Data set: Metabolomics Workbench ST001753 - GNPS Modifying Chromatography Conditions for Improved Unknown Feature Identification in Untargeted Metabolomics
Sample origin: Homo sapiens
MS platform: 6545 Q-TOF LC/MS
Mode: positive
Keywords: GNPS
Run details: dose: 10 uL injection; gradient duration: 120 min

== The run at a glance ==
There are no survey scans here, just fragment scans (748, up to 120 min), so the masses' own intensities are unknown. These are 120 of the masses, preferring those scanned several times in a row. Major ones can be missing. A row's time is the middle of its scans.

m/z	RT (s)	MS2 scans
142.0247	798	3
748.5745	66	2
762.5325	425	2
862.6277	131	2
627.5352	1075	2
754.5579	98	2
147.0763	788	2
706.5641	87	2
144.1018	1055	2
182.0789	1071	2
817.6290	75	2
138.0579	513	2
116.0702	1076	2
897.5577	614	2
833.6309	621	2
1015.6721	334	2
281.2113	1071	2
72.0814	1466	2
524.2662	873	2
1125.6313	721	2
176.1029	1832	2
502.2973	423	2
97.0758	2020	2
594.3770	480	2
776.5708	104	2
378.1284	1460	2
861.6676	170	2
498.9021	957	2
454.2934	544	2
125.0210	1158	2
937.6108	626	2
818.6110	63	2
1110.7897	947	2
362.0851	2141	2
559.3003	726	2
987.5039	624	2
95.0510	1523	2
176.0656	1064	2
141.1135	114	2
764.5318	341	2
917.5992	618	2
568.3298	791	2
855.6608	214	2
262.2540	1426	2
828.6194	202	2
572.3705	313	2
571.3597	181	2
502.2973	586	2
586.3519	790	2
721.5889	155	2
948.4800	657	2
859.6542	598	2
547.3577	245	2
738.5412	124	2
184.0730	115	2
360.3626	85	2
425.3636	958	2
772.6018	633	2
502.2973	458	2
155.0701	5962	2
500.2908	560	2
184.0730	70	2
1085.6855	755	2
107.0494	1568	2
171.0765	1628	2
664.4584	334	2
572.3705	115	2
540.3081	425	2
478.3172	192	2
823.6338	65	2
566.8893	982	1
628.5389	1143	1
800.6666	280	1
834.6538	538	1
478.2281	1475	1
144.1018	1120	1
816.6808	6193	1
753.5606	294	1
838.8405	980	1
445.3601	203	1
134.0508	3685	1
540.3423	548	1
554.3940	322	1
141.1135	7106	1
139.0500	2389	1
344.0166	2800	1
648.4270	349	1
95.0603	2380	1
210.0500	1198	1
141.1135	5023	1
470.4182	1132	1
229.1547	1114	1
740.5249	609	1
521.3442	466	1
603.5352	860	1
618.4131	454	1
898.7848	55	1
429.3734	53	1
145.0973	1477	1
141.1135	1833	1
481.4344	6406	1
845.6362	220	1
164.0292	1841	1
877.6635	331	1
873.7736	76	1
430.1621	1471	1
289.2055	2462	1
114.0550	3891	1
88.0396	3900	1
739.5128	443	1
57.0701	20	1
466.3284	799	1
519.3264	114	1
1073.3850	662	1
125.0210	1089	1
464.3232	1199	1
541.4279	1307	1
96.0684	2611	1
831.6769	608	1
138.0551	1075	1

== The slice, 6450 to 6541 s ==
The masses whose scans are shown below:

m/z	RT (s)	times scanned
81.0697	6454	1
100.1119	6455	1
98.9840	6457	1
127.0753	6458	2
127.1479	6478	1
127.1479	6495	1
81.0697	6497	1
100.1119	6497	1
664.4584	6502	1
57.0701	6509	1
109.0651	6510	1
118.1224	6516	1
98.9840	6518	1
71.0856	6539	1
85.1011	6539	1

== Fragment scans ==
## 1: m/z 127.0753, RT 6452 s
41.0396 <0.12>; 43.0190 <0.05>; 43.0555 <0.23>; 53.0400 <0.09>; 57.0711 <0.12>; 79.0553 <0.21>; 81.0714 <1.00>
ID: Ion C7H11O2+, likely [M+H]+ of C7H10O2; structure open.
Peak formulas, by exact mass: m/z 41.0396 C3H5+ (loss of C4H6O2) | m/z 43.0190 C2H3O+ (loss of C5H8O) | m/z 43.0555 C3H7+ (loss of C4H4O2) | m/z 53.0400 C4H5+ (loss of C3H6O2) | m/z 57.0711 C4H9+ (loss of C3H2O2) | m/z 79.0553 C6H7+ (loss of CH4O2) | m/z 81.0714 C6H9+ (loss of CH2O2)

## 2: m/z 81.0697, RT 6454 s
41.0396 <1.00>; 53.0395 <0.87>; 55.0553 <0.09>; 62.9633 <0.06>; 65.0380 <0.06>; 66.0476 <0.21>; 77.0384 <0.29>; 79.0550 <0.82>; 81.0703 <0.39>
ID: Tentative composition C6H9+.
Peak formulas, by exact mass: m/z 41.0396 C3H5+ (loss of C3H4) | m/z 53.0395 C4H5+ (loss of C2H4) | m/z 55.0553 C4H7+ (loss of C2H2) | m/z 65.0380 C5H5+ (loss of CH4) | m/z 81.0703 C6H9+ precursor

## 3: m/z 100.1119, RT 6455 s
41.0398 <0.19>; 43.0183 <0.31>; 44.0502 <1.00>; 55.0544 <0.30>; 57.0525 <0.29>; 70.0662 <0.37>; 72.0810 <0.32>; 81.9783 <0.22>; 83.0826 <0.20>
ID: Ion C6H14N+, likely [M+H]+ of C6H13N; structure open.
Peak formulas, by exact mass: m/z 41.0398 C3H5+ (loss of C3H9N) | m/z 44.0502 C2H6N+ (loss of C4H8) | m/z 55.0544 C4H7+ (loss of C2H7N) | m/z 70.0662 C4H8N+ (loss of C2H6) | m/z 72.0810 C4H10N+ (loss of C2H4)

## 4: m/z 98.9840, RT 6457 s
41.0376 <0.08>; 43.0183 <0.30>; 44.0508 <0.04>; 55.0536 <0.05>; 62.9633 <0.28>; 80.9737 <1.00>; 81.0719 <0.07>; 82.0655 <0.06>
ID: Tentative composition C2H4KO2+.
Peak formulas, by exact mass: m/z 43.0183 C2H3O+ (loss of HKO) | m/z 62.9633 C2K+ (loss of 2 H2O) | m/z 80.9737 C2H2KO+ (loss of H2O)
Ranked candidates for C2H4O2 [M+K]+: acetate, CC(=O)O, p=27% | other, p=73%

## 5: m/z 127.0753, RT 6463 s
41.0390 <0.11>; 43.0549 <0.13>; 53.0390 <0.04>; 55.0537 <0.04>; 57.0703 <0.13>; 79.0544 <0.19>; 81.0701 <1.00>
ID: Ion C7H11O2+, likely [M+H]+ of C7H10O2; structure open.
Peak formulas, by exact mass: m/z 41.0390 C3H5+ (loss of C4H6O2) | m/z 43.0549 C3H7+ (loss of C4H4O2) | m/z 53.0390 C4H5+ (loss of C3H6O2) | m/z 55.0537 C4H7+ (loss of C3H4O2) | m/z 57.0703 C4H9+ (loss of C3H2O2) | m/z 79.0544 C6H7+ (loss of CH4O2) | m/z 81.0701 C6H9+ (loss of CH2O2)

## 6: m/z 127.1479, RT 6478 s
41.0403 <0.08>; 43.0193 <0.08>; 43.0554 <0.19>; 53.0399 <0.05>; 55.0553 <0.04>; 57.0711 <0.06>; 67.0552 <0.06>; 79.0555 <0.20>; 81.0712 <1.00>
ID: The ion is C9H19+. Some main peaks are unassigned, so the spectrum may be mixed.

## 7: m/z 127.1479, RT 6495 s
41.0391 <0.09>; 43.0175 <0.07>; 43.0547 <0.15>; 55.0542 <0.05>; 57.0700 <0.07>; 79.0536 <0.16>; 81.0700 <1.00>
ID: The ion is C9H19+. Some main peaks are unassigned, so the spectrum may be mixed.

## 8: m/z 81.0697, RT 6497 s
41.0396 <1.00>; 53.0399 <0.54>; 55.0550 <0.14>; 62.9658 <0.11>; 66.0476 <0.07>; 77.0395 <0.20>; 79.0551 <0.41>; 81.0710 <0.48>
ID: Tentative composition C6H9+.
Peak formulas, by exact mass: m/z 41.0396 C3H5+ (loss of C3H4) | m/z 53.0399 C4H5+ (loss of C2H4) | m/z 55.0550 C4H7+ (loss of C2H2) | m/z 81.0710 C6H9+ precursor

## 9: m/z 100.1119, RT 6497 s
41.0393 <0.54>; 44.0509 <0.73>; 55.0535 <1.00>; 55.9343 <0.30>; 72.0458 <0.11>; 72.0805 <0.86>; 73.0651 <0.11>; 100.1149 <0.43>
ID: Ion C6H14N+, likely [M+H]+ of C6H13N; structure open.
Peak formulas, by exact mass: m/z 41.0393 C3H5+ (loss of C3H9N) | m/z 44.0509 C2H6N+ (loss of C4H8) | m/z 55.0535 C4H7+ (loss of C2H7N) | m/z 72.0805 C4H10N+ (loss of C2H4)

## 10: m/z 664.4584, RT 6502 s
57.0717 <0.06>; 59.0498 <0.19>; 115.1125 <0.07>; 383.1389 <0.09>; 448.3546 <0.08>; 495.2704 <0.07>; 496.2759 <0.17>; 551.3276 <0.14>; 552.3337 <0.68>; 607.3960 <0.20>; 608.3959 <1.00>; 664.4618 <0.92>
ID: Precursor loses C4H8 to 608.3959. Fragments with one fitting formula: 59.0498 C3H7O+. Candidate ion formulas, none certain: C41H62NO6+, score 0.11. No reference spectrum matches.

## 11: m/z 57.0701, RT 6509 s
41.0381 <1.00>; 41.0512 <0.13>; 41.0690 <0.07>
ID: The ion is C4H9+.
Peak formulas, by exact mass: m/z 41.0381 C3H5+ (loss of CH4)

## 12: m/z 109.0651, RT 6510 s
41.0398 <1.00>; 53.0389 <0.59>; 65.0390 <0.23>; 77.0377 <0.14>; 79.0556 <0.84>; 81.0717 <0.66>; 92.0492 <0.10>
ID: Ion C7H9O+, likely [M+H]+ of C7H8O; structure open.
Peak formulas, by exact mass: m/z 41.0398 C3H5+ (loss of C4H4O) | m/z 53.0389 C4H5+ (loss of C3H4O) | m/z 65.0390 C5H5+ (loss of C2H4O) | m/z 77.0377 C6H5+ (loss of CH4O) | m/z 79.0556 C6H7+ (loss of CH2O)

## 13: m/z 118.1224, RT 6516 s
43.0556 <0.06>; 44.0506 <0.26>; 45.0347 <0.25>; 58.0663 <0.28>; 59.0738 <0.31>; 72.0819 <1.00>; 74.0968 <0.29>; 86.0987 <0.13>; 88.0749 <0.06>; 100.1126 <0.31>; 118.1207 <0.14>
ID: Formula C6H15NO, ion [M+H]+. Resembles N,N-Diethylethanolamine (CCN(CC)CCO) but not peak for peak; possibly an isomer. (Organic nitrogen compounds / Organonitrogen compounds).
Peak formulas, by exact mass: m/z 44.0506 C2H6N+ (loss of C4H10O) | m/z 45.0347 C2H5O+ (loss of C4H11N) | m/z 58.0663 C3H8N+ (loss of C3H8O) | m/z 72.0819 C4H10N+ (loss of C2H6O) | m/z 74.0968 C4H12N+ (loss of C2H4O) | m/z 100.1126 C6H14N+ (loss of H2O)

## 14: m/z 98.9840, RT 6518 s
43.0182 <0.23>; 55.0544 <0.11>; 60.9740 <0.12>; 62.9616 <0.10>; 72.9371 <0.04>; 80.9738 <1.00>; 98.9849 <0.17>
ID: Tentative composition C2H4KO2+.
Peak formulas, by exact mass: m/z 43.0182 C2H3O+ (loss of HKO) | m/z 62.9616 C2K+ (loss of 2 H2O) | m/z 80.9738 C2H2KO+ (loss of H2O) | m/z 98.9849 C2H4KO2+ precursor
Ranked candidates for C2H4O2 [M+K]+: acetate, CC(=O)O, p=27% | other, p=73%

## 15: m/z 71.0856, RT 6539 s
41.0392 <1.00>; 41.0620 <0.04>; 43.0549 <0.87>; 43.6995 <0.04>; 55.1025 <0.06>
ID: The ion is C5H11+. A better scan would help confirm this.
Peak formulas, by exact mass: m/z 41.0392 C3H5+ (loss of C2H6) | m/z 43.0549 C3H7+ (loss of C2H4)

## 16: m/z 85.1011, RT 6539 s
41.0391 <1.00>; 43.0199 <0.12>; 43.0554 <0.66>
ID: The ion is C6H13+.
Peak formulas, by exact mass: m/z 41.0391 C3H5+ (loss of C3H8) | m/z 43.0554 C3H7+ (loss of C3H6)

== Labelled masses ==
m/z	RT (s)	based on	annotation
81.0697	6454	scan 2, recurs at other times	tentatively C6H9+ (perhaps background, or a peak's tail)
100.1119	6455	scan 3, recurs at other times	probably C6H13N [M+H]+ (perhaps background, or a peak's tail)
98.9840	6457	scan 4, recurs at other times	tentatively C2H4KO2+ (perhaps background, or a peak's tail)
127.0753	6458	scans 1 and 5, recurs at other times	probably C7H10O2 [M+H]+ (perhaps background, or a peak's tail)
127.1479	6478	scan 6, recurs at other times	probably C9H19+ (the spectrum may be mixed) (perhaps background, or a peak's tail)
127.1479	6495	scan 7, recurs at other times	probably C9H19+ (the spectrum may be mixed) (perhaps background, or a peak's tail)
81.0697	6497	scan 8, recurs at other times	tentatively C6H9+ (perhaps background, or a peak's tail)
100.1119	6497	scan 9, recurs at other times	probably C6H13N [M+H]+ (perhaps background, or a peak's tail)
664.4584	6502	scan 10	unlabelled
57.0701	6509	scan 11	C4H9+
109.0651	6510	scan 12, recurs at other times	probably C7H8O [M+H]+ (perhaps background, or a peak's tail)
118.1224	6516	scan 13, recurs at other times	tentatively N,N-Diethylethanolamine or an isomer, C6H15NO [M+H]+, usually a lab contaminant (perhaps background, or a peak's tail)
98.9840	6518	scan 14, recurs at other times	tentatively C2H4KO2+ (perhaps background, or a peak's tail)
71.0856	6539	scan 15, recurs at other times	probably C5H11+ (perhaps background, or a peak's tail)
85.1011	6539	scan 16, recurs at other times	C6H13+ (perhaps background, or a peak's tail)